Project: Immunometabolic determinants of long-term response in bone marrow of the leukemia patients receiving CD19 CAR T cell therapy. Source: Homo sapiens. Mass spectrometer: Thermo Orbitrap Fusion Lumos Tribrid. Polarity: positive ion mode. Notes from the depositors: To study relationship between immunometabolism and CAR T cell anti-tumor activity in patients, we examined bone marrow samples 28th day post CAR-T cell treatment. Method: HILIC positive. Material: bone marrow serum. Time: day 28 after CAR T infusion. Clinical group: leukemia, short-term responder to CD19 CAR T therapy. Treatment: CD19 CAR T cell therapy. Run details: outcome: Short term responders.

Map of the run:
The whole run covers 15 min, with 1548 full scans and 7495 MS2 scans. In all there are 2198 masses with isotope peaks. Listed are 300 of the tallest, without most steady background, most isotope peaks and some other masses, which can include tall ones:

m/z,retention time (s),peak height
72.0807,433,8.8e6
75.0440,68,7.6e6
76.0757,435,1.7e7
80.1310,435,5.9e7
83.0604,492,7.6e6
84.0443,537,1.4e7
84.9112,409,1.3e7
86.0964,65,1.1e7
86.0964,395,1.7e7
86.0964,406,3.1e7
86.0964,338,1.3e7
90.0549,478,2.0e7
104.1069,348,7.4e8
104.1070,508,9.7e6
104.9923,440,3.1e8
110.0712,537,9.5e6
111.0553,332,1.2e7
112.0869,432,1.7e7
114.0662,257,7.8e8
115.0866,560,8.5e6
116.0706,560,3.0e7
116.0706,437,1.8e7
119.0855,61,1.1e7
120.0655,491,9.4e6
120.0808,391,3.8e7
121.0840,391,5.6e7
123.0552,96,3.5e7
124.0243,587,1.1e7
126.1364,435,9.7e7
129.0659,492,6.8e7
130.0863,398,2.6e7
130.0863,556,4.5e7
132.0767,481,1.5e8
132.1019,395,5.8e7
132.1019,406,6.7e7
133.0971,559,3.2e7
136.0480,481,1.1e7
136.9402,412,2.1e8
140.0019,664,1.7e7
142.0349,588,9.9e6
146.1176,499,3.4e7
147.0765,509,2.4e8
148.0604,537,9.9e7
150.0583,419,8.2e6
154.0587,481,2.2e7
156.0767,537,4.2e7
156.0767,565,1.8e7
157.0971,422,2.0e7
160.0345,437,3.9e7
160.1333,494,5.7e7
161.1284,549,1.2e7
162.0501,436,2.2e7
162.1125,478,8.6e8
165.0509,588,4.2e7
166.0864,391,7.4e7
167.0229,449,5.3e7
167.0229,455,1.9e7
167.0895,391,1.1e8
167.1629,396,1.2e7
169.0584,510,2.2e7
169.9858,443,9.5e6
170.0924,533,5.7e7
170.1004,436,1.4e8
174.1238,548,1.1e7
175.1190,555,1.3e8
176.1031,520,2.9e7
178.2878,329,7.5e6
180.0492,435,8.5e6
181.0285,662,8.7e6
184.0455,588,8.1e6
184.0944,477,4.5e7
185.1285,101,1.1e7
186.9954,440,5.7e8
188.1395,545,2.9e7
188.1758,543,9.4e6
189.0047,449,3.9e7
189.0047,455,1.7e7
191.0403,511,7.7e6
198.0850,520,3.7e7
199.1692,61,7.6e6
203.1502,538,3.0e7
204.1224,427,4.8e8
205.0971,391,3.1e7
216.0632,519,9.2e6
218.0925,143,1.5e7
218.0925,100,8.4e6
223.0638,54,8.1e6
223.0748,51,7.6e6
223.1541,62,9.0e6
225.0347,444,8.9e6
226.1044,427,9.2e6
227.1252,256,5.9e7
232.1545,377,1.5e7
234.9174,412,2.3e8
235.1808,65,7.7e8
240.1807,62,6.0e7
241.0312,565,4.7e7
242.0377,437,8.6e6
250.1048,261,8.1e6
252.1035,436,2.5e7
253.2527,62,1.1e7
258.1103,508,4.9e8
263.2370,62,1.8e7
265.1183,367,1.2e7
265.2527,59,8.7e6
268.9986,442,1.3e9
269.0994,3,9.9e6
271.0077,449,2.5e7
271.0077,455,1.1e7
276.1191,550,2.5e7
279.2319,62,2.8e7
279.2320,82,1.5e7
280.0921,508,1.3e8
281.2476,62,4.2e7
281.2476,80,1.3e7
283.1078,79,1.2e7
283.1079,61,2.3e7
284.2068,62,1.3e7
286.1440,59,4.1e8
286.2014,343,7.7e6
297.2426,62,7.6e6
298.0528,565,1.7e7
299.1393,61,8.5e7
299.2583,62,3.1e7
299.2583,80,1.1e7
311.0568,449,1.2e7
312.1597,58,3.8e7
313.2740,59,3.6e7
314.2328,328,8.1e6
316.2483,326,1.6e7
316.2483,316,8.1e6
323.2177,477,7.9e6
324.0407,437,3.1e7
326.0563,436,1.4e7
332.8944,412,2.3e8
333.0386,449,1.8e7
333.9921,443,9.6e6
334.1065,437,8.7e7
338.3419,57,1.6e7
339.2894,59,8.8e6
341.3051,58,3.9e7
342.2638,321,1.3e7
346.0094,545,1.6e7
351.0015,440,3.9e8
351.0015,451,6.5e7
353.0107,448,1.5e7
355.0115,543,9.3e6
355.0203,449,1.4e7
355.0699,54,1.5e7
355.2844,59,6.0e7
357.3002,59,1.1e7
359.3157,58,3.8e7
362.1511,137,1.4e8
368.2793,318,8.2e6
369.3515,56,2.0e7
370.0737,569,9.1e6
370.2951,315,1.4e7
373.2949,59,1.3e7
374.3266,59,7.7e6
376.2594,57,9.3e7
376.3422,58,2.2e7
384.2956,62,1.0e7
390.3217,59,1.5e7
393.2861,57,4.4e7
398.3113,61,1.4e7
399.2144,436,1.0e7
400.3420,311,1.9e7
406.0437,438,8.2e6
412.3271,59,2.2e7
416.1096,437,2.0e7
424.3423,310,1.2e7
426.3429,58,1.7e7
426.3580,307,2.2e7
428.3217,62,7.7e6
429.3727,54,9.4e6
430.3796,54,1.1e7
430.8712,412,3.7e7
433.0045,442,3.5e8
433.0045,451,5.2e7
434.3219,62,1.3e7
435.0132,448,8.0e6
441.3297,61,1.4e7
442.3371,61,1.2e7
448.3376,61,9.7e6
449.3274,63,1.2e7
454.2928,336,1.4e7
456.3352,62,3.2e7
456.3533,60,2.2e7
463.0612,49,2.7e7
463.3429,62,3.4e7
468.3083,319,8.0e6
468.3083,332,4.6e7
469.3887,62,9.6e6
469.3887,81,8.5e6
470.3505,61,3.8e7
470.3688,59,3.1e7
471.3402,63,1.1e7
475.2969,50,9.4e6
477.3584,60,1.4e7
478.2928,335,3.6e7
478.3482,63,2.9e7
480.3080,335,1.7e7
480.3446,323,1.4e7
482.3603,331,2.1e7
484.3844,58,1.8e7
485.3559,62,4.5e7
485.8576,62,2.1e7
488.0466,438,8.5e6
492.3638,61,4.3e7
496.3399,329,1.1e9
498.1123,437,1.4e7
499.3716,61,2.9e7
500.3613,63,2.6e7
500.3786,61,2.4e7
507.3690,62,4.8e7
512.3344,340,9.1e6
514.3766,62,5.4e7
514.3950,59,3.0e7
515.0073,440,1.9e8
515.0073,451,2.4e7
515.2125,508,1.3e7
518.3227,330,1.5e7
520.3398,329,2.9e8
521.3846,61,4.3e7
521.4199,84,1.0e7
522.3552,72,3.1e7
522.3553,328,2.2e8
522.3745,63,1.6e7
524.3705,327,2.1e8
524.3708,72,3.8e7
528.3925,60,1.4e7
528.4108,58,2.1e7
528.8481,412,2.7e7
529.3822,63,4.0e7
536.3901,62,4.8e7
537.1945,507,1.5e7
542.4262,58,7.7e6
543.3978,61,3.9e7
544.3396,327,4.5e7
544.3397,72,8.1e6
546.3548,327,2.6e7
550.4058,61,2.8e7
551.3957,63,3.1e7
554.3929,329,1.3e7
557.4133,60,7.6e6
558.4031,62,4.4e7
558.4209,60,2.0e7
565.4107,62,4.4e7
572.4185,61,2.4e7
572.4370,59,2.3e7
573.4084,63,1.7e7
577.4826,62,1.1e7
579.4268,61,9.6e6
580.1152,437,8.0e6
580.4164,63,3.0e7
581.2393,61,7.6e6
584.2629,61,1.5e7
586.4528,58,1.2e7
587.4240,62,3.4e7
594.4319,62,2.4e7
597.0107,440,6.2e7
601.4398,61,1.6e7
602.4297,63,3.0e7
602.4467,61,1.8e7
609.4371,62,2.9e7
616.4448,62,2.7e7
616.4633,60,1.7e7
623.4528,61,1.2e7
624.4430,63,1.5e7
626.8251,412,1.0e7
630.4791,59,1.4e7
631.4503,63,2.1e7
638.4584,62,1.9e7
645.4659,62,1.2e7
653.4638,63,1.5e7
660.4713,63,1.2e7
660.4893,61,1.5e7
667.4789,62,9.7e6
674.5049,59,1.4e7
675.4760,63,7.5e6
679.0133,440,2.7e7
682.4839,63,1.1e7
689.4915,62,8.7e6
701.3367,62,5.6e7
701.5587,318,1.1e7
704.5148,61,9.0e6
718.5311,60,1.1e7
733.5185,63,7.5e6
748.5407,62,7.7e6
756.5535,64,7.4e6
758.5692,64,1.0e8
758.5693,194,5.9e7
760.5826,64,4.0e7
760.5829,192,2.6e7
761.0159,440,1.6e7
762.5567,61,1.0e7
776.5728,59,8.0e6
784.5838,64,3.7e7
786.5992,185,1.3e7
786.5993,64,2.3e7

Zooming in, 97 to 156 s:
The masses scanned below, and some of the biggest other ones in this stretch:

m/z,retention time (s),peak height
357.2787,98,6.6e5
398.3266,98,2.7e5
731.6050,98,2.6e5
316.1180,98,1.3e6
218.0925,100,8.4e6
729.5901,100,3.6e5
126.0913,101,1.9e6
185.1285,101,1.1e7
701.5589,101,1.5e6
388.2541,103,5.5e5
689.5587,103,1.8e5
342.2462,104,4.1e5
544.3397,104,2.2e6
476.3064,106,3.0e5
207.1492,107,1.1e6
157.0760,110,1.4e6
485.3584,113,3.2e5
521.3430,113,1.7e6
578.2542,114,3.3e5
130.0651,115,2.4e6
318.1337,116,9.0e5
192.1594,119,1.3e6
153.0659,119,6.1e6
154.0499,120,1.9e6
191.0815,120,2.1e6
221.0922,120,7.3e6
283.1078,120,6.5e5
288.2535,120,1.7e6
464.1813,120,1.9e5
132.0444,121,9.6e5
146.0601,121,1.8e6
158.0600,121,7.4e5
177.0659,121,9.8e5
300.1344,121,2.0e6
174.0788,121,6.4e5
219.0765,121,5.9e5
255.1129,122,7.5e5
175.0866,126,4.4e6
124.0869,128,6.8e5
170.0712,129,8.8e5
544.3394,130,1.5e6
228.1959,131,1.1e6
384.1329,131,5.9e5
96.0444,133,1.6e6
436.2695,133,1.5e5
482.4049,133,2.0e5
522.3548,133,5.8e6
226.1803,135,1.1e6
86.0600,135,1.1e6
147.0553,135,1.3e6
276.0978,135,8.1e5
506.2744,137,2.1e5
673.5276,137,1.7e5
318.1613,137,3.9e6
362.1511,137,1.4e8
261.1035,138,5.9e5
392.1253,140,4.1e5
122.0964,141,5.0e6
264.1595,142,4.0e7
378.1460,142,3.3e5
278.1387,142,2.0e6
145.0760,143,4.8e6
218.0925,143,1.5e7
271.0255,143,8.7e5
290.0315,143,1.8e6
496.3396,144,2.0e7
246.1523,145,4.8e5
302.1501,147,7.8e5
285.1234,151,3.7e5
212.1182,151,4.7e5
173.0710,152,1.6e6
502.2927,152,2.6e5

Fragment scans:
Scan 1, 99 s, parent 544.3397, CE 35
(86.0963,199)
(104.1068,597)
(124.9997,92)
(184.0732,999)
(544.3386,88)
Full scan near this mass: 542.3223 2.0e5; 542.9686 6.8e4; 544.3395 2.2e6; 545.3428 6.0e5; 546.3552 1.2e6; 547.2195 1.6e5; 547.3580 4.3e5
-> Tentatively the lipid LPC 20:4 (C28H50NO7P, [M+H]+).
Fragment ions: m/z 86.0963 C5H12N+ | m/z 104.1068 C5H14NO+ | m/z 124.9997 C2H6O4P+ | m/z 184.0732 C5H15NO4P+ | m/z 544.3386 C28H51NO7P+ (precursor)

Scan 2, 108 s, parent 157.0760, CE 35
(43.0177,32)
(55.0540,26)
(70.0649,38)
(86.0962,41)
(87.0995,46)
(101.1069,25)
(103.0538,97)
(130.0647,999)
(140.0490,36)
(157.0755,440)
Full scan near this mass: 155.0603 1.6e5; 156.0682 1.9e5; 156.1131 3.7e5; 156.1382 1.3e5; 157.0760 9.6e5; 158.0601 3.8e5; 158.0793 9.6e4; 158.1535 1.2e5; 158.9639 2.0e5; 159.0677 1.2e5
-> Composition C10H9N2+; not identified further. May be an in-source fragment.
Fragment ions: m/z 103.0538 C8H7+ (C2H2N2 lost) | m/z 130.0647 C9H8N+ (HCN lost) | m/z 157.0755 C10H9N2+ (precursor)

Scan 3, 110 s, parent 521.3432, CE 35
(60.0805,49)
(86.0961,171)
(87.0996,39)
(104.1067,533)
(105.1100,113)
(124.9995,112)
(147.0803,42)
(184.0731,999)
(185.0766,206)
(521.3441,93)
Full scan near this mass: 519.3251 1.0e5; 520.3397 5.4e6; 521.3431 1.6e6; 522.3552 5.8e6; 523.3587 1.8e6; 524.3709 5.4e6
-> Likely the lipid LPC 18:2 (C26H50NO7P, [M+H]+). What was isolated is the M+1 isotope of that ion.

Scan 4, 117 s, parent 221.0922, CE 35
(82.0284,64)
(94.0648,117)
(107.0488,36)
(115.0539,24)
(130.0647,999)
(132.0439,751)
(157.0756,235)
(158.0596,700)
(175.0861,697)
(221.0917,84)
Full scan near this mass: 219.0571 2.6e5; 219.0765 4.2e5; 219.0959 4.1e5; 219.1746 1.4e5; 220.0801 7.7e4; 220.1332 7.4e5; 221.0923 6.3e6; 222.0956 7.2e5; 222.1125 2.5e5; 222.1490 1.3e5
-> C11H13N2O3+; most likely C11H12N2O3 as [M+H]+. No structure assigned.
Candidates for C11H12N2O3 [M+H]+, with the chance of each: Oxindolylalanine, NC(CC1C(=O)Nc2ccccc21)C(=O)O, p=0.47 | O=C(O)C1CC2c3ccccc3NOC2N1, p=0.07 | O=C(O)C1CC2(O)c3ccccc3NC2N1, p=0.04 | O=C(O)C1NC2Nc3ccccc3C2C1O, p=0.04 | other, p=0.38
Fragment ions: m/z 82.0284 C4H4NO+ (C7H9NO2 lost) | m/z 94.0648 C6H8N+ (C5H5NO3 lost) | m/z 130.0647 C9H8N+ (C2H5NO3 lost) | m/z 132.0439 C8H6NO+ (C3H7NO2 lost) | m/z 157.0756 C10H9N2+ (CH2O2 + H2O lost) | m/z 158.0596 C10H8NO+ (CH5NO2 lost) | m/z 175.0861 C10H11N2O+ (CH2O2 lost) | m/z 221.0917 C11H13N2O3+ (precursor)

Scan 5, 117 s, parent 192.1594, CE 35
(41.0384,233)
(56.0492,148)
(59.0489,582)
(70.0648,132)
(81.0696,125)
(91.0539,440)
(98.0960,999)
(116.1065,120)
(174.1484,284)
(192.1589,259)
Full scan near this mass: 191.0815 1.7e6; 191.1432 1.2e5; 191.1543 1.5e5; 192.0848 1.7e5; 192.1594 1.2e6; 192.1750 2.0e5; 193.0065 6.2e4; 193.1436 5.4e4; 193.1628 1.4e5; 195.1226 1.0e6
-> Level 2: Triisopropanolamine | C9H21NO3 | [M+H]+ | OC(C)CN(CC(C)O)CC(C)O.
Fragment ions: m/z 41.0384 C3H5+ | m/z 56.0492 C3H6N+ | m/z 59.0489 C3H7O+ (C6H15NO2 lost) | m/z 70.0648 C4H8N+ | m/z 81.0696 C6H9+ | m/z 98.0960 C6H12N+ | m/z 116.1065 C6H14NO+ (C3H8O2 lost) | m/z 174.1484 C9H20NO2+ (H2O lost) | m/z 192.1589 C9H22NO3+ (precursor)

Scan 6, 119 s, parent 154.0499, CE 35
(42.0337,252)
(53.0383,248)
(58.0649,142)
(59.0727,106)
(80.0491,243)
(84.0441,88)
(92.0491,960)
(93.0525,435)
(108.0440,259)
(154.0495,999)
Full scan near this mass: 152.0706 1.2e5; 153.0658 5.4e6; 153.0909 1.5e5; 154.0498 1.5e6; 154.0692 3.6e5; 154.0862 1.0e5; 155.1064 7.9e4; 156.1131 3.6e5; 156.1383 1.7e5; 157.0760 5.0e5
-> C7H8NO3+; most likely C7H7NO3 as [M+H]+. No structure assigned.
Candidates for C7H7NO3 [M+H]+, with the chance of each: 1-methyl-4-oxopyridine-3-carboxylic acid, Cn1ccc(=O)c(C(=O)O)c1, p=0.24 | 4-Hydroxy-6-methylnicotinic acid, Cc1cc(=O)c(C(=O)O)c[nH]1, p=0.06 | other, p=0.70
Fragment ions: m/z 42.0337 C2H4N+ (C5H4O3 lost) | m/z 53.0383 C4H5+ (C3H3NO3 lost) | m/z 80.0491 C5H6N+ (C2H2O3 lost) | m/z 84.0441 C4H6NO+ (C3H2O2 lost) | m/z 92.0491 C6H6N+ (CH2O3 lost) | m/z 108.0440 C6H6NO+ (CH2O2 lost) | m/z 154.0495 C7H8NO3+ (precursor)

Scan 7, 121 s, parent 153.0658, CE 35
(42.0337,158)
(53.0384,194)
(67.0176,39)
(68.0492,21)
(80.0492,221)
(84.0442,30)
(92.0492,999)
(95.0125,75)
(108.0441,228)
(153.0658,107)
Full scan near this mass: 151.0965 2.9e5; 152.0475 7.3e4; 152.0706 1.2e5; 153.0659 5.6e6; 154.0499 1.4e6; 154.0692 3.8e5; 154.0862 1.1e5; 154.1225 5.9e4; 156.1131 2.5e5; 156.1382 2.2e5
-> C7H8N2O2, [M+H]+, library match (level 2). SMILES Cn1ccc(=O)c(C(=N)O)c1.
Fragment ions: m/z 42.0337 C2H4N+ (C5H5NO2 lost) | m/z 53.0384 C4H5+ (C3H4N2O2 lost) | m/z 67.0176 C4H3O+ (C3H6N2O lost) | m/z 68.0492 C4H6N+ (C3H3NO2 lost) | m/z 80.0492 C5H6N+ (C2H3NO2 lost) | m/z 84.0442 C4H6NO+ (C3H3NO lost) | m/z 92.0492 C6H6N+ (CH3NO2 lost) | m/z 95.0125 C5H3O2+ (C2H6N2 lost) | m/z 108.0441 C6H6NO+ (CH3NO lost) | m/z 153.0658 C7H9N2O2+ (precursor)

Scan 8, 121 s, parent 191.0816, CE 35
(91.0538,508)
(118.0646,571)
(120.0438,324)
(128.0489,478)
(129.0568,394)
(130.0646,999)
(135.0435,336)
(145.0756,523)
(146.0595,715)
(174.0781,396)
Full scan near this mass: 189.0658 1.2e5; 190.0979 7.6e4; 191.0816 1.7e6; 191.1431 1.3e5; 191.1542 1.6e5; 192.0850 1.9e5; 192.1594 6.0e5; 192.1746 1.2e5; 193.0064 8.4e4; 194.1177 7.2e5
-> C10H11N2O2+; most likely C10H10N2O2 as [M+H]+. No structure assigned.
Fragment ions: m/z 91.0538 C7H7+ (C3H4N2O2 lost) | m/z 118.0646 C8H8N+ (C2H3NO2 lost) | m/z 120.0438 C7H6NO+ (C3H5NO lost) | m/z 128.0489 C9H6N+ (CH5NO2 lost) | m/z 129.0568 C9H7N+• | m/z 130.0646 C9H8N+ (CH3NO2 lost) | m/z 135.0435 C8H7O2+ (C2H4N2 lost) | m/z 145.0756 C9H9N2+ (CH2O2 lost) | m/z 146.0595 C9H8NO+ (CH3NO lost) | m/z 174.0781 C10H10N2O+•

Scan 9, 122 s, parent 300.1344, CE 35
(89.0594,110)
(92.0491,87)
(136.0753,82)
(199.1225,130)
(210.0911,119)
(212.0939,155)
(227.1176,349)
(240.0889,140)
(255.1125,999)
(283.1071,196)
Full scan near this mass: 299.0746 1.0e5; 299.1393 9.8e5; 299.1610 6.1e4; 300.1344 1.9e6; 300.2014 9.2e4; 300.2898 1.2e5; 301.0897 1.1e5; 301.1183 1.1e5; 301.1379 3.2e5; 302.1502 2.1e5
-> Composition C16H18N3O3+; not identified further.
Fragment ions: m/z 92.0491 C6H6N+ | m/z 136.0753 C8H10NO+ (C8H8N2O2 lost) | m/z 199.1225 C13H15N2+ (C3H3NO3 lost) | m/z 210.0911 C14H12NO+ (C2H6N2O2 lost) | m/z 212.0939 C13H12N2O+• | m/z 227.1176 C14H15N2O+ (C2H3NO2 lost) | m/z 240.0889 C14H12N2O2+• | m/z 255.1125 C15H15N2O2+ (CH3NO lost) | m/z 283.1071 C16H15N2O3+ (NH3 lost)

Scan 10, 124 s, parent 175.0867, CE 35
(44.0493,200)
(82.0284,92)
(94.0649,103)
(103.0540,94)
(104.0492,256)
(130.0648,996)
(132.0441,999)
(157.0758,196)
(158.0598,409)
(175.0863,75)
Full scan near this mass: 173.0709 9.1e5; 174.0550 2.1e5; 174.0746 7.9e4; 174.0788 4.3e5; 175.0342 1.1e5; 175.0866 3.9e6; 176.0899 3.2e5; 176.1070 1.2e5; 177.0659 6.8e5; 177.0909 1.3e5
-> Elutes with scan 4, which has this ion among its fragments, so it may be a piece formed before the scan. From this scan alone: Composition C10H11N2O+; not identified further. May be an in-source fragment.
Fragment ions: m/z 44.0493 C2H6N+ (C8H5NO lost) | m/z 82.0284 C4H4NO+ (C6H7N lost) | m/z 94.0649 C6H8N+ (C4H3NO lost) | m/z 103.0540 C8H7+ (C2H4N2O lost) | m/z 104.0492 C7H6N+ (C3H5NO lost) | m/z 130.0648 C9H8N+ (CH3NO lost) | m/z 132.0441 C8H6NO+ (C2H5N lost) | m/z 157.0758 C10H9N2+ (H2O lost) | m/z 158.0598 C10H8NO+ (NH3 lost) | m/z 175.0863 C10H11N2O+ (precursor)

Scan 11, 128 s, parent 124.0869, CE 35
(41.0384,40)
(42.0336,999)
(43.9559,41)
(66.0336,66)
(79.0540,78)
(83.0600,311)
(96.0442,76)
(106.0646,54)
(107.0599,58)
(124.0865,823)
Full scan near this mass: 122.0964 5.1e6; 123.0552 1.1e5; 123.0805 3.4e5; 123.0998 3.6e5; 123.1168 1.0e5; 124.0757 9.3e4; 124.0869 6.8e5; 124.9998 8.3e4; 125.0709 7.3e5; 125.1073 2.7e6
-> Composition C6H10N3+; not identified further.
Fragment ions: m/z 41.0384 C3H5+ (C3H5N3 lost) | m/z 42.0336 C2H4N+ (C4H6N2 lost) | m/z 66.0336 C4H4N+ (C2H6N2 lost) | m/z 83.0600 C4H7N2+ (C2H3N lost) | m/z 107.0599 C6H7N2+ (NH3 lost) | m/z 124.0865 C6H10N3+ (precursor)

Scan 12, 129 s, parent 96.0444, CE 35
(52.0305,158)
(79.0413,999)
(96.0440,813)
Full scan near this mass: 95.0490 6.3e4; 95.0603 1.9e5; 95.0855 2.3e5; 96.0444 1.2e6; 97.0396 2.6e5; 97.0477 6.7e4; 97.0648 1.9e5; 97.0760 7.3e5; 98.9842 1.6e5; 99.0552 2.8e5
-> Composition C5H6NO+; not identified further. Likely class: Pyridines and derivatives.
Fragment ions: m/z 79.0413 C5H5N+• | m/z 96.0440 C5H6NO+ (precursor)

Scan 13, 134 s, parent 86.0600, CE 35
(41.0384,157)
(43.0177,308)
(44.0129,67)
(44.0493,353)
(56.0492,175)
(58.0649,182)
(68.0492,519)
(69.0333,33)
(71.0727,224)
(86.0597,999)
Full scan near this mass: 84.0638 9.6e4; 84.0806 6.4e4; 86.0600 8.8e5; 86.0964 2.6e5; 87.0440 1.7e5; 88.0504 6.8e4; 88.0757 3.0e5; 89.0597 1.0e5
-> C4H8NO+; most likely C4H7NO as [M+H]+. No structure assigned.
Fragment ions: m/z 41.0384 C3H5+ (CH3NO lost) | m/z 43.0177 C2H3O+ (C2H5N lost) | m/z 44.0129 CH2NO+ (C3H6 lost) | m/z 44.0493 C2H6N+ (C2H2O lost) | m/z 56.0492 C3H6N+ (CH2O lost) | m/z 58.0649 C3H8N+ (CO lost) | m/z 68.0492 C4H6N+ (H2O lost) | m/z 69.0333 C4H5O+ (NH3 lost) | m/z 86.0597 C4H8NO+ (precursor)

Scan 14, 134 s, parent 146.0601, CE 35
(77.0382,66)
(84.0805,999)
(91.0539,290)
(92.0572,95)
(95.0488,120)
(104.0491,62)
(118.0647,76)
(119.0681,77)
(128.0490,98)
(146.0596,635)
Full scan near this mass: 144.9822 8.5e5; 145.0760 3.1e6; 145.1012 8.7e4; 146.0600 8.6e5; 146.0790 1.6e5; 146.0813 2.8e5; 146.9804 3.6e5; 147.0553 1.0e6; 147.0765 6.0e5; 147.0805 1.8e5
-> Composition C9H8NO+; not identified further.

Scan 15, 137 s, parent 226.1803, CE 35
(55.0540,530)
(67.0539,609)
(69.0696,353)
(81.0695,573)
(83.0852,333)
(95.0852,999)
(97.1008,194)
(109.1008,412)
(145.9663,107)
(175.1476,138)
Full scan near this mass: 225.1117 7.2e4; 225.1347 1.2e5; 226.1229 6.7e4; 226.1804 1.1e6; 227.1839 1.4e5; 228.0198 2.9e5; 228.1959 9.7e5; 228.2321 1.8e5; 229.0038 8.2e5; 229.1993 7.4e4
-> Composition C13H24NO2+; not identified further.
Fragment ions: m/z 55.0540 C4H7+ (C9H17NO2 lost) | m/z 67.0539 C5H7+ (C8H17NO2 lost) | m/z 69.0696 C5H9+ (C8H15NO2 lost) | m/z 81.0695 C6H9+ (C7H15NO2 lost) | m/z 83.0852 C6H11+ (C7H13NO2 lost) | m/z 95.0852 C7H11+ (C6H13NO2 lost) | m/z 97.1008 C7H13+ (C6H11NO2 lost) | m/z 109.1008 C8H13+ (C5H11NO2 lost)

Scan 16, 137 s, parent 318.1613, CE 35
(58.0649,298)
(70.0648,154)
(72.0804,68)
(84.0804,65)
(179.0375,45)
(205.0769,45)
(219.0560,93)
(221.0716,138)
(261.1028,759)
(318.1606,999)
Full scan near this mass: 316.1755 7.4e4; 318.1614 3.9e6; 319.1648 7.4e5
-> Composition C17H21FN3O2+; not identified further. Likely class: Quinolines and derivatives. May be an in-source fragment.
Fragment ions: m/z 58.0649 C3H8N+ | m/z 70.0648 C4H8N+ | m/z 72.0804 C4H10N+ | m/z 84.0804 C5H10N+ | m/z 205.0769 C11H10FN2O+ (C6H11NO lost) | m/z 219.0560 C11H8FN2O2+ (C6H13N lost) | m/z 221.0716 C11H10FN2O2+ (C6H11N lost) | m/z 261.1028 C14H14FN2O2+ (C3H7N lost) | m/z 318.1606 C17H21FN3O2+ (precursor)

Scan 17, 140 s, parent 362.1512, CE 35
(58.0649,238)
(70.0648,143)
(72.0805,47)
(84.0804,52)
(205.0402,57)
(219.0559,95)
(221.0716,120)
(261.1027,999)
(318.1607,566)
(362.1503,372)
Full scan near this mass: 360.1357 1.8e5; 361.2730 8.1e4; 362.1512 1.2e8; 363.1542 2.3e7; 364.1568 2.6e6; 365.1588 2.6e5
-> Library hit: Levofloxacin; C18H20FN3O4; [M+H]+; CC1COc2c(N3CCN(C)CC3)c(F)cc3c(=O)c(C(=O)O)cn1c23. Regioisomers cannot be ruled out by MS2.
Fragment ions: m/z 58.0649 C3H8N+ | m/z 70.0648 C4H8N+ | m/z 72.0805 C4H10N+ | m/z 84.0804 C5H10N+ | m/z 205.0402 C10H6FN2O2+ (C8H15NO2 lost) | m/z 219.0559 C11H8FN2O2+ (C7H13NO2 lost) | m/z 221.0716 C11H10FN2O2+ (C7H11NO2 lost) | m/z 261.1027 C14H14FN2O2+ (C4H7NO2 lost) | m/z 318.1607 C17H21FN3O2+ (CO2 lost) | m/z 362.1503 C18H21FN3O4+ (precursor)

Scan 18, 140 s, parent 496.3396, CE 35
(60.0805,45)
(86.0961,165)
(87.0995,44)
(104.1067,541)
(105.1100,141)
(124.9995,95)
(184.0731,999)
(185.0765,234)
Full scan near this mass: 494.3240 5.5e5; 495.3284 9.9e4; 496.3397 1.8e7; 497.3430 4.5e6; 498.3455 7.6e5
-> Level 3: LPC 16:0 | C24H50NO7P | [M+H]+.
Fragment ions: m/z 60.0805 C3H10N+ | m/z 86.0961 C5H12N+ | m/z 104.1067 C5H14NO+ | m/z 124.9995 C2H6O4P+ | m/z 184.0731 C5H15NO4P+

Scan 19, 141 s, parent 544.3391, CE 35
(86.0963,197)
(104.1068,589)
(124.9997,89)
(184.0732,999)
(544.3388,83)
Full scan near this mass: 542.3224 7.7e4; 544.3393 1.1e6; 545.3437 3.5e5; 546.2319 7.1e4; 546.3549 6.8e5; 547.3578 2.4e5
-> Composition C26H52NNaO7P+; not identified further. Likely class: Glycerophospholipids. This ion alone may not settle the call.
Fragment ions: m/z 86.0963 C5H12N+ | m/z 104.1068 C5H14NO+ | m/z 544.3388 C26H52NNaO7P+ (precursor)

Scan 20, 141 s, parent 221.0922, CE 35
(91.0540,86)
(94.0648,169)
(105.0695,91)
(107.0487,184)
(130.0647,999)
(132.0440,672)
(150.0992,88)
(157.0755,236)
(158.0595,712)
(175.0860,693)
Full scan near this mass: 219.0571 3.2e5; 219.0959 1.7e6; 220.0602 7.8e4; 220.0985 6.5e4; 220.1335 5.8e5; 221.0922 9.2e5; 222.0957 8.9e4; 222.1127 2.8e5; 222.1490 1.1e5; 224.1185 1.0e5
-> C11H13N2O3+; most likely C11H12N2O3 as [M+H]+. No structure assigned.
Candidates for C11H12N2O3 [M+H]+, with the chance of each: Oxindolylalanine, NC(CC1C(=O)Nc2ccccc21)C(=O)O, p=0.47 | O=C(O)C1CC2c3ccccc3NOC2N1, p=0.07 | O=C(O)C1CC2(O)c3ccccc3NC2N1, p=0.04 | O=C(O)C1NC2Nc3ccccc3C2C1O, p=0.04 | other, p=0.38
Fragment ions: m/z 91.0540 C7H7+ (C4H6N2O3 lost) | m/z 94.0648 C6H8N+ (C5H5NO3 lost) | m/z 105.0695 C8H9+ (C3H4N2O3 lost) | m/z 107.0487 C7H7O+ (C4H6N2O2 lost) | m/z 130.0647 C9H8N+ (C2H5NO3 lost) | m/z 132.0440 C8H6NO+ (C3H7NO2 lost) | m/z 157.0755 C10H9N2+ (CH2O2 + H2O lost) | m/z 158.0595 C10H8NO+ (CH5NO2 lost) | m/z 175.0860 C10H11N2O+ (CH2O2 lost)

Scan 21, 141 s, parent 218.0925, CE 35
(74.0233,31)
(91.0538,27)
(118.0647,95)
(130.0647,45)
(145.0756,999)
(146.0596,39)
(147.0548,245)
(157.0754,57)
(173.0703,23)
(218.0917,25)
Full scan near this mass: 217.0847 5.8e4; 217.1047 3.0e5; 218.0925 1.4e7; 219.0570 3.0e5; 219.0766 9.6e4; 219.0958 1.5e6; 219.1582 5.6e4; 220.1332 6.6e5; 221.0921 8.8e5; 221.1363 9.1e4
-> C11H12N3O2+; most likely C11H11N3O2 as [M+H]+. No structure assigned.
Fragment ions: m/z 118.0647 C8H8N+ (C3H4N2O2 lost) | m/z 130.0647 C9H8N+ (C2H4N2O2 lost) | m/z 145.0756 C9H9N2+ (C2H3NO2 lost) | m/z 147.0548 C8H7N2O+ (C3H5NO lost) | m/z 157.0754 C10H9N2+ (CH3NO2 lost) | m/z 218.0917 C11H12N3O2+ (precursor)

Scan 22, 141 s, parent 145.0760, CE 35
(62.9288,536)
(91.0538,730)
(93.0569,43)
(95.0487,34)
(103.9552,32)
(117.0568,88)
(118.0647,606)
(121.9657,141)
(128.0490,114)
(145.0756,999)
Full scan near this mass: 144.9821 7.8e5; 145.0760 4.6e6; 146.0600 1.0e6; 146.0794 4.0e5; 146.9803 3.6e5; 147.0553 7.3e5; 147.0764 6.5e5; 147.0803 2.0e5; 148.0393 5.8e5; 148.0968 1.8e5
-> Comes out with scan 21, which has this ion among its fragments, so it may be a piece formed before the scan. Without that clue: C9H9N2+; most likely C9H8N2 as [M+H]+. No structure assigned.
Candidates for C9H8N2 [M+H]+, with the chance of each: 3-Aminoquinoline, Nc1cnc2ccccc2c1, p=0.25 | 5-aminoisoquinoline, Nc1cccc2cnccc12, p=0.06 | other, p=0.69
Fragment ions: m/z 91.0538 C7H7+ (C2H2N2 lost) | m/z 117.0568 C8H7N+• | m/z 118.0647 C8H8N+ (HCN lost) | m/z 128.0490 C9H6N+ (NH3 lost) | m/z 145.0756 C9H9N2+ (precursor)

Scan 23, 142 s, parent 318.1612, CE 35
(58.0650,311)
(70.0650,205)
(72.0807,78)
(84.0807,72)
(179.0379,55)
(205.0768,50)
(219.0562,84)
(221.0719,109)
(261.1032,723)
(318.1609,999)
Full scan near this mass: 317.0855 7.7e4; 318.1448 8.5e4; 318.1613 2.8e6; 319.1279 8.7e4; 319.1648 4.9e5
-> Elutes with scan 17, whose fragments include this mass, so it may be a piece broken off in the ion source. Going by this scan only: Composition C17H21FN3O2+; not identified further. May be an in-source fragment.
Fragment ions: m/z 58.0650 C3H8N+ | m/z 70.0650 C4H8N+ | m/z 72.0807 C4H10N+ | m/z 84.0807 C5H10N+ | m/z 205.0768 C11H10FN2O+ (C6H11NO lost) | m/z 219.0562 C11H8FN2O2+ (C6H13N lost) | m/z 221.0719 C11H10FN2O2+ (C6H11N lost) | m/z 261.1032 C14H14FN2O2+ (C3H7N lost) | m/z 318.1609 C17H21FN3O2+ (precursor)

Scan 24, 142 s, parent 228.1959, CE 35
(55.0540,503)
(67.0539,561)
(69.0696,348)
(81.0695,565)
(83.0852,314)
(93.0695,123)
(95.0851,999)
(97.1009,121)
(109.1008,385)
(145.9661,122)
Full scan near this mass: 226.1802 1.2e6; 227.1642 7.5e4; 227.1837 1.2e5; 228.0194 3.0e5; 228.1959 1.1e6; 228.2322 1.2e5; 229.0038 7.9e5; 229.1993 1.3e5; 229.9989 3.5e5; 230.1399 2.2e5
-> Composition C13H26NO2+; not identified further.
Fragment ions: m/z 55.0540 C4H7+ (C9H19NO2 lost) | m/z 67.0539 C5H7+ (C8H19NO2 lost) | m/z 69.0696 C5H9+ (C8H17NO2 lost) | m/z 81.0695 C6H9+ (C7H17NO2 lost) | m/z 83.0852 C6H11+ (C7H15NO2 lost) | m/z 93.0695 C7H9+ | m/z 95.0851 C7H11+ (C6H15NO2 lost) | m/z 97.1009 C7H13+ (C6H13NO2 lost) | m/z 109.1008 C8H13+ (C5H13NO2 lost)

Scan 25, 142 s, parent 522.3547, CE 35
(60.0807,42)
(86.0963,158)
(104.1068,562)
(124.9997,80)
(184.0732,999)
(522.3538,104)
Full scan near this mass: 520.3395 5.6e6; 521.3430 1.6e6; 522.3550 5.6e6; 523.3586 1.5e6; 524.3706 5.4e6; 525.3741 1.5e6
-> [M+H]+ of LPC 18:1, C26H52NO7P (rule-based lipid annotation).
Fragment ions: m/z 60.0807 C3H10N+ | m/z 86.0963 C5H12N+ | m/z 104.1068 C5H14NO+ | m/z 124.9997 C2H6O4P+ | m/z 184.0732 C5H15NO4P+ | m/z 522.3538 C26H53NO7P+ (precursor)

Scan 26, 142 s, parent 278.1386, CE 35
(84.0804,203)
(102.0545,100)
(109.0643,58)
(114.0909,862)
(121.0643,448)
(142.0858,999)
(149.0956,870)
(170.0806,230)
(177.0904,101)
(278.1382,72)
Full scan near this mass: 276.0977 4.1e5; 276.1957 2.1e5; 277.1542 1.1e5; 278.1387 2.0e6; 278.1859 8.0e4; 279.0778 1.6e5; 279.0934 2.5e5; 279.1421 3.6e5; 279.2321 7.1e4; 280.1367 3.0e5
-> Composition C15H20NO4+; not identified further.
Fragment ions: m/z 84.0804 C5H10N+ (C10H10O4 lost) | m/z 102.0545 C4H8NO2+ (C11H12O2 lost) | m/z 109.0643 C7H9O+ (C8H11NO3 lost) | m/z 114.0909 C6H12NO+ (C9H8O3 lost) | m/z 121.0643 C8H9O+ (C7H11NO3 lost) | m/z 142.0858 C7H12NO2+ (C8H8O2 lost) | m/z 149.0956 C10H13O+ (C5H7NO3 lost) | m/z 170.0806 C8H12NO3+ (C7H8O lost) | m/z 177.0904 C11H13O2+ (C4H7NO2 lost) | m/z 278.1382 C15H20NO4+ (precursor)

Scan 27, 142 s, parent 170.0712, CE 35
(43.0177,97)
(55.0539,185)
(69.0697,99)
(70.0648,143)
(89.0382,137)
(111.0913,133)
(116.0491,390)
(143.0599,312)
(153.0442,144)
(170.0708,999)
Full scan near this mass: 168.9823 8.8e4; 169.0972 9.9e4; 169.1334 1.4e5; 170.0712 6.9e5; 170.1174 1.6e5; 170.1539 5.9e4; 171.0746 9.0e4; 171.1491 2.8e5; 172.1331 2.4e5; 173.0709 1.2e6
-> C10H8N3+; most likely C10H7N3 as [M+H]+. No structure assigned.

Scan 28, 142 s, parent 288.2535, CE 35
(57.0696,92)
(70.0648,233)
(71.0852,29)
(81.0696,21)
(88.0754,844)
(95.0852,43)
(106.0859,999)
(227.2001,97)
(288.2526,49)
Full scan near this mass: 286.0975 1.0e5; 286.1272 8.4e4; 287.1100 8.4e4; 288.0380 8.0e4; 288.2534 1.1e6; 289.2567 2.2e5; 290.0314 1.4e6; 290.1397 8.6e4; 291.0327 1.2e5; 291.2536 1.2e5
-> Lauryl diethanolamide, C16H33NO3, [M+H]+, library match (level 2). SMILES CCCCCCCCCCCC(=O)N(CCO)CCO Chain, branch and double-bond positions are not determined.
Fragment ions: m/z 57.0696 C4H9+ | m/z 70.0648 C4H8N+ | m/z 71.0852 C5H11+ | m/z 81.0696 C6H9+ | m/z 88.0754 C4H10NO+ | m/z 95.0852 C7H11+ | m/z 106.0859 C4H12NO2+ (C12H22O lost) | m/z 227.2001 C14H27O2+ (C2H7NO lost) | m/z 288.2526 C16H34NO3+ (precursor)

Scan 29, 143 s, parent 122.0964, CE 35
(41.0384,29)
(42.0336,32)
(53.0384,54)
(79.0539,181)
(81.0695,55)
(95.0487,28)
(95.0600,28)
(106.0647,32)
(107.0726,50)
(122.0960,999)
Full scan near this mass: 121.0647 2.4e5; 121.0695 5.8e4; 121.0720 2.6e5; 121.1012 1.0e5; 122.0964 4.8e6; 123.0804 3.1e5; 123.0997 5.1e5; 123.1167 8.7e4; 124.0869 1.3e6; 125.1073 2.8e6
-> Composition C8H12N+; not identified further. Likely class: Pyridines and derivatives.
Fragment ions: m/z 41.0384 C3H5+ (C5H7N lost) | m/z 42.0336 C2H4N+ (C6H8 lost) | m/z 53.0384 C4H5+ (C4H7N lost) | m/z 79.0539 C6H7+ (C2H5N lost) | m/z 81.0695 C6H9+ (C2H3N lost) | m/z 106.0647 C7H8N+ (CH4 lost) | m/z 107.0726 C7H9N+• | m/z 122.0960 C8H12N+ (precursor)

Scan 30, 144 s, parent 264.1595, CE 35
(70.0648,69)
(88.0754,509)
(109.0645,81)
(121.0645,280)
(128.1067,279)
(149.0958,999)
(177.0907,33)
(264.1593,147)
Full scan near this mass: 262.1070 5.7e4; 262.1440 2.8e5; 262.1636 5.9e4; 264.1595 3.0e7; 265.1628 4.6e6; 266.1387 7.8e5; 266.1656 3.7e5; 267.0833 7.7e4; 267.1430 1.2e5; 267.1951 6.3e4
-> Composition C15H22NO3+; not identified further. Likely class: Organooxygen compounds.
Fragment ions: m/z 70.0648 C4H8N+ (C11H14O3 lost) | m/z 88.0754 C4H10NO+ (C11H12O2 lost) | m/z 109.0645 C7H9O+ (C8H13NO2 lost) | m/z 121.0645 C8H9O+ (C7H13NO2 lost) | m/z 128.1067 C7H14NO+ (C8H8O2 lost) | m/z 149.0958 C10H13O+ (C5H9NO2 lost) | m/z 264.1593 C15H22NO3+ (precursor)

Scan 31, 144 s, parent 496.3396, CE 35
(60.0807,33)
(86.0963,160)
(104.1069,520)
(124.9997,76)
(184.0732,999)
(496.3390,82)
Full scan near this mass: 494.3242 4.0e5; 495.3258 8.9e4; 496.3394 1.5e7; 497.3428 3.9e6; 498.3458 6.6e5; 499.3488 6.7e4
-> Lipid: LPC 16:0 (C24H50NO7P, [M+H]+). The spectrum gives chain length, not branching or attachment site.
Fragment ions: m/z 86.0963 C5H12N+ | m/z 104.1069 C5H14NO+ | m/z 124.9997 C2H6O4P+ | m/z 184.0732 C5H15NO4P+ | m/z 496.3390 C24H51NO7P+ (precursor)

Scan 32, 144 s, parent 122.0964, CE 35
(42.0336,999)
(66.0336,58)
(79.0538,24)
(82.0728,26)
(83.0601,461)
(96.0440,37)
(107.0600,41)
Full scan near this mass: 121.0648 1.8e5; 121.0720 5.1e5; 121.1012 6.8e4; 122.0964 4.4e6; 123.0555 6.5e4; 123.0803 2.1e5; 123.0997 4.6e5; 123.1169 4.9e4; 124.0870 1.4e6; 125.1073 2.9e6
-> C8H12N+; most likely C8H11N as [M+H]+. No structure assigned.
Candidates for C8H11N [M+H]+, with the chance of each: Phenethylamine, NCCc1ccccc1, p=0.09 | 2,6-Xylidine, Cc1cccc(C)c1N, p=0.04 | other, p=0.87
Fragment ions: m/z 42.0336 C2H4N+ (C6H8 lost) | m/z 66.0336 C4H4N+ (C4H8 lost)

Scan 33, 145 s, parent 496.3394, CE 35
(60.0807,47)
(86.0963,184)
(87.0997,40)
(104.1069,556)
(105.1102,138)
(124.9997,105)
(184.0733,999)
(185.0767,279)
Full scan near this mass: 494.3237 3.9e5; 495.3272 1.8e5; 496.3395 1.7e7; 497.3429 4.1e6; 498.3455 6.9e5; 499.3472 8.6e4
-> Lipid: LPC 16:0 (C24H50NO7P, [M+H]+).
Fragment ions: m/z 60.0807 C3H10N+ | m/z 86.0963 C5H12N+ | m/z 104.1069 C5H14NO+ | m/z 124.9997 C2H6O4P+ | m/z 184.0733 C5H15NO4P+

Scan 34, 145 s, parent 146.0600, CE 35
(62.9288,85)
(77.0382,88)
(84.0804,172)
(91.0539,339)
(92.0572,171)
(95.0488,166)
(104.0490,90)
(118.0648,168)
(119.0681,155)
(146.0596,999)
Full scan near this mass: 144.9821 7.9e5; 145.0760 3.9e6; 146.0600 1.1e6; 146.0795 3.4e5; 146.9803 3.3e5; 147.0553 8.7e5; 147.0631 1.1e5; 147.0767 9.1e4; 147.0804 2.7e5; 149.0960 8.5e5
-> Composition C9H8NO+; not identified further.
Fragment ions: m/z 77.0382 C6H5+ (C3H3NO lost) | m/z 91.0539 C7H7+ (C2HNO lost) | m/z 104.0490 C7H6N+ (C2H2O lost) | m/z 118.0648 C8H8N+ (CO lost) | m/z 146.0596 C9H8NO+ (precursor)

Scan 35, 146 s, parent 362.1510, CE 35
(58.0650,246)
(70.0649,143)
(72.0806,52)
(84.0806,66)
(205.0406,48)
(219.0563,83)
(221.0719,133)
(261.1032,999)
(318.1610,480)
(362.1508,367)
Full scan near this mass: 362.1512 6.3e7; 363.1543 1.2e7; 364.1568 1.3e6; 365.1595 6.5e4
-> Level 2: Levofloxacin | C18H20FN3O4 | [M+H]+ | CC1COc2c(N3CCN(C)CC3)c(F)cc3c(=O)c(C(=O)O)cn1c23.
Fragment ions: m/z 58.0650 C3H8N+ | m/z 70.0649 C4H8N+ | m/z 72.0806 C4H10N+ | m/z 84.0806 C5H10N+ | m/z 205.0406 C10H6FN2O2+ (C8H15NO2 lost) | m/z 219.0563 C11H8FN2O2+ (C7H13NO2 lost) | m/z 221.0719 C11H10FN2O2+ (C7H11NO2 lost) | m/z 261.1032 C14H14FN2O2+ (C4H7NO2 lost) | m/z 318.1610 C17H21FN3O2+ (CO2 lost) | m/z 362.1508 C18H21FN3O4+ (precursor)

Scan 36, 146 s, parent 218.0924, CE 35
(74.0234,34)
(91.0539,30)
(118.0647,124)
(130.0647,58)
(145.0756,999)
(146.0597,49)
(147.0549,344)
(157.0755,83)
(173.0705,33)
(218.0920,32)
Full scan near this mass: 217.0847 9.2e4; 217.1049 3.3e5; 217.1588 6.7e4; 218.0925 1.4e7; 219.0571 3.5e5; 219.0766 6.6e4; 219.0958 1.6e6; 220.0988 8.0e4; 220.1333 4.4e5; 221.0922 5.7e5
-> C11H12N3O2+; most likely C11H11N3O2 as [M+H]+. No structure assigned.
Fragment ions: m/z 118.0647 C8H8N+ (C3H4N2O2 lost) | m/z 130.0647 C9H8N+ (C2H4N2O2 lost) | m/z 145.0756 C9H9N2+ (C2H3NO2 lost) | m/z 146.0597 C9H8NO+ (C2H4N2O lost) | m/z 147.0549 C8H7N2O+ (C3H5NO lost) | m/z 157.0755 C10H9N2+ (CH3NO2 lost) | m/z 218.0920 C11H12N3O2+ (precursor)

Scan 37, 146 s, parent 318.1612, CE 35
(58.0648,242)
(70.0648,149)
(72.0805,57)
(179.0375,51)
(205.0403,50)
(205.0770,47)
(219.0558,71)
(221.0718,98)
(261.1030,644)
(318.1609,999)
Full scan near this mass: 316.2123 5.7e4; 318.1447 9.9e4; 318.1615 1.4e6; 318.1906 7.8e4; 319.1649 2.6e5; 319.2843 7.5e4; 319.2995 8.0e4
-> Elutes with scan 17, whose fragments include this mass, so it may be a piece formed before the scan. Without that clue: Composition C17H21FN3O2+; not identified further. May be an in-source fragment.
Fragment ions: m/z 58.0648 C3H8N+ | m/z 70.0648 C4H8N+ | m/z 72.0805 C4H10N+ | m/z 205.0403 C10H6FN2O2+ (C7H15N lost) | m/z 205.0770 C11H10FN2O+ (C6H11NO lost) | m/z 219.0558 C11H8FN2O2+ (C6H13N lost) | m/z 221.0718 C11H10FN2O2+ (C6H11N lost) | m/z 261.1030 C14H14FN2O2+ (C3H7N lost) | m/z 318.1609 C17H21FN3O2+ (precursor)

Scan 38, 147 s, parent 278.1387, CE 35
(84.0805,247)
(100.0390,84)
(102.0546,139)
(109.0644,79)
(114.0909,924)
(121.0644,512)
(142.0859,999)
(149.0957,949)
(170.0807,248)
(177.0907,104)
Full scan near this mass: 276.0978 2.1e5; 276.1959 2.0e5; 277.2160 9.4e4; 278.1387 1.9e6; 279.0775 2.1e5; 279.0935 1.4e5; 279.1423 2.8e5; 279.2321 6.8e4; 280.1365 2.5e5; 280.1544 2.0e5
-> Composition C15H20NO4+; not identified further.
Fragment ions: m/z 84.0805 C5H10N+ (C10H10O4 lost) | m/z 100.0390 C4H6NO2+ (C11H14O2 lost) | m/z 102.0546 C4H8NO2+ (C11H12O2 lost) | m/z 109.0644 C7H9O+ (C8H11NO3 lost) | m/z 114.0909 C6H12NO+ (C9H8O3 lost) | m/z 121.0644 C8H9O+ (C7H11NO3 lost) | m/z 142.0859 C7H12NO2+ (C8H8O2 lost) | m/z 149.0957 C10H13O+ (C5H7NO3 lost) | m/z 170.0807 C8H12NO3+ (C7H8O lost) | m/z 177.0907 C11H13O2+ (C4H7NO2 lost)

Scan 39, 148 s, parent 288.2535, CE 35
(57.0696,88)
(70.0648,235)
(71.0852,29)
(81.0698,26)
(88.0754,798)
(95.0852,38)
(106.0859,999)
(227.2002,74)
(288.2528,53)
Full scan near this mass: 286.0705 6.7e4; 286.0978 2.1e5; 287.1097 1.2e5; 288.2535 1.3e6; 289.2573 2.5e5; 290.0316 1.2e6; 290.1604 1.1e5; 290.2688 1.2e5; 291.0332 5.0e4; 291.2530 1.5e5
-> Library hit: Lauryl diethanolamide; C16H33NO3; [M+H]+; CCCCCCCCCCCC(=O)N(CCO)CCO. Chain isomers are possible.
Fragment ions: m/z 57.0696 C4H9+ | m/z 70.0648 C4H8N+ | m/z 71.0852 C5H11+ | m/z 81.0698 C6H9+ | m/z 88.0754 C4H10NO+ | m/z 95.0852 C7H11+ | m/z 106.0859 C4H12NO2+ (C12H22O lost) | m/z 227.2002 C14H27O2+ (C2H7NO lost) | m/z 288.2528 C16H34NO3+ (precursor)

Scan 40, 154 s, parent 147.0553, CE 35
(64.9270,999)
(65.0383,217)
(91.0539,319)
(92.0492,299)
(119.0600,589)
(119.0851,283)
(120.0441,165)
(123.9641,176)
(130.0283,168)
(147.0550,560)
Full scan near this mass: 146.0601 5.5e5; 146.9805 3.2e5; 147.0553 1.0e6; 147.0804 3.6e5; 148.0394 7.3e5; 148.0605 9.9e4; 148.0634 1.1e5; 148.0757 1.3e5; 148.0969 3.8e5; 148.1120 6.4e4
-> C8H7N2O+; most likely C8H6N2O as [M+H]+. No structure assigned.
Fragment ions: m/z 65.0383 C5H5+ (C3H2N2O lost) | m/z 91.0539 C7H7+ (CN2O lost) | m/z 92.0492 C6H6N+ (C2HNO lost) | m/z 119.0600 C7H7N2+ (CO lost) | m/z 120.0441 C7H6NO+ (HCN lost) | m/z 147.0550 C8H7N2O+ (precursor)

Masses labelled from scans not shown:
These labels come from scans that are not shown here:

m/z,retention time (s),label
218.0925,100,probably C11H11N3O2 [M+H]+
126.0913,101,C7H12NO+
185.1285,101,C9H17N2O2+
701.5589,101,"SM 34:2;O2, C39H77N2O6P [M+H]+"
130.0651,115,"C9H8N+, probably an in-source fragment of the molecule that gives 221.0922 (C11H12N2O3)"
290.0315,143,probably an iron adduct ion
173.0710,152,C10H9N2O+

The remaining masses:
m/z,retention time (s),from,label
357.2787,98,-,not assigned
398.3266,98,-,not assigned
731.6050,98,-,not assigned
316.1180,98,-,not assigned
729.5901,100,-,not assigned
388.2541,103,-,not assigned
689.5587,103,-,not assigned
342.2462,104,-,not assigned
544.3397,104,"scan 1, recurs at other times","tentatively LPC 20:4, C28H50NO7P [M+H]+ (perhaps background, or a peak's tail)"
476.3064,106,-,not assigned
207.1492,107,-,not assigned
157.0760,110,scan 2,C10H9N2+
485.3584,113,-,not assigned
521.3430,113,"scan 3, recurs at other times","perhaps an isotope peak of C26H51NO7P+ (perhaps background, or a peak's tail)"
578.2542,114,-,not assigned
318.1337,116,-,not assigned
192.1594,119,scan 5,"putatively Triisopropanolamine, C9H21NO3 [M+H]+, usually a lab contaminant"
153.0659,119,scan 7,"putatively Cn1ccc(=O)c(C(=N)O)c1, C7H8N2O2 [M+H]+"
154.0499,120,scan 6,probably C7H7NO3 [M+H]+
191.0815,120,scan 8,probably C10H10N2O2 [M+H]+
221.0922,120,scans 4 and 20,probably C11H12N2O3 [M+H]+
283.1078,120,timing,probably an in-source fragment of the molecule that gives 300.1344 (C16H18N3O3+)
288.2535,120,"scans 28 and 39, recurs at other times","putatively Lauryl diethanolamide or an isomer, C16H33NO3 [M+H]+, usually a lab contaminant (perhaps background, or a peak's tail)"
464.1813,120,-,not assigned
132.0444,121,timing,probably an in-source fragment of the molecule that gives 221.0922 (C11H12N2O3)
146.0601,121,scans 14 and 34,probably C9H8NO+
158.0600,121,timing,probably an in-source fragment of the molecule that gives 221.0922 (C11H12N2O3)
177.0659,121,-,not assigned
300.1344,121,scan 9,C16H18N3O3+
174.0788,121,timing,probably an in-source fragment of the molecule that gives 191.0815 (C10H10N2O2)
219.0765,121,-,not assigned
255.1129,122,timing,probably an in-source fragment of the molecule that gives 300.1344 (C16H18N3O3+)
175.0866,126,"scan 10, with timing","C10H11N2O+, probably an in-source fragment of the molecule that gives 221.0922 (C11H12N2O3)"
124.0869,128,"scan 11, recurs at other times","C6H10N3+ (perhaps background, or a peak's tail)"
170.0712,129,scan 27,probably C10H7N3 [M+H]+
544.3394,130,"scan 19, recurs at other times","probably C26H52NNaO7P+ (perhaps background, or a peak's tail)"
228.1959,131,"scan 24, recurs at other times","C13H26NO2+ (perhaps background, or a peak's tail)"
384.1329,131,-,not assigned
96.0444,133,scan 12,C5H6NO+
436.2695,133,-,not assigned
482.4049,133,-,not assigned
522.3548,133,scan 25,"LPC 18:1, C26H52NO7P [M+H]+"
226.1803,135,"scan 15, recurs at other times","C13H24NO2+ (perhaps background, or a peak's tail)"
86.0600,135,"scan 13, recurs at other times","probably C4H7NO [M+H]+ (perhaps background, or a peak's tail)"
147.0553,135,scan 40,probably C8H6N2O [M+H]+
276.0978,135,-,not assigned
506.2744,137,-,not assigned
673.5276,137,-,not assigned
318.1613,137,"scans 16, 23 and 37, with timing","C17H21FN3O2+, probably an in-source fragment of the molecule that gives 362.1511 (putatively Levofloxacin)"
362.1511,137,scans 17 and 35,"putatively Levofloxacin, C18H20FN3O4 [M+H]+"
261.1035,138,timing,probably an in-source fragment of the molecule that gives 362.1511 (putatively Levofloxacin)
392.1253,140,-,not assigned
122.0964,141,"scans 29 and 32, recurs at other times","probably C8H11N [M+H]+ (perhaps background, or a peak's tail)"
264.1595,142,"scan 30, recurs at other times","C15H22NO3+ (perhaps background, or a peak's tail)"
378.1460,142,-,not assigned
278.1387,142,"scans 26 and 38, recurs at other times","C15H20NO4+ (perhaps background, or a peak's tail)"
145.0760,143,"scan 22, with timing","C9H9N2+, probably an in-source fragment of the molecule that gives 218.0925 (C11H11N3O2)"
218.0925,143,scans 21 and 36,probably C11H11N3O2 [M+H]+
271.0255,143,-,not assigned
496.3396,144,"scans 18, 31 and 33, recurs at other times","LPC 16:0, C24H50NO7P [M+H]+ (perhaps background, or a peak's tail)"
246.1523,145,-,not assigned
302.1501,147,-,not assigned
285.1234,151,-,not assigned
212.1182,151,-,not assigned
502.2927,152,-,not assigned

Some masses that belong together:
- At 120 s, 5 masses probably come from one molecule, C11H12N2O3: 221.0922 [M+H]+, 130.0651 fragment, 132.0444 fragment, 158.0600 fragment and 175.0866 fragment.
- At 120 s, 2 masses probably come from one molecule, C10H10N2O2: 191.0815 [M+H]+ and 174.0788 fragment.
- At 137 s, 3 masses probably come from one molecule, putatively Levofloxacin (C18H20FN3O4): 362.1511 [M+H]+, 261.1035 fragment and 318.1613 fragment.
- At 143 s, 2 masses probably come from one molecule, C11H11N3O2: 218.0925 [M+H]+ and 145.0760 fragment.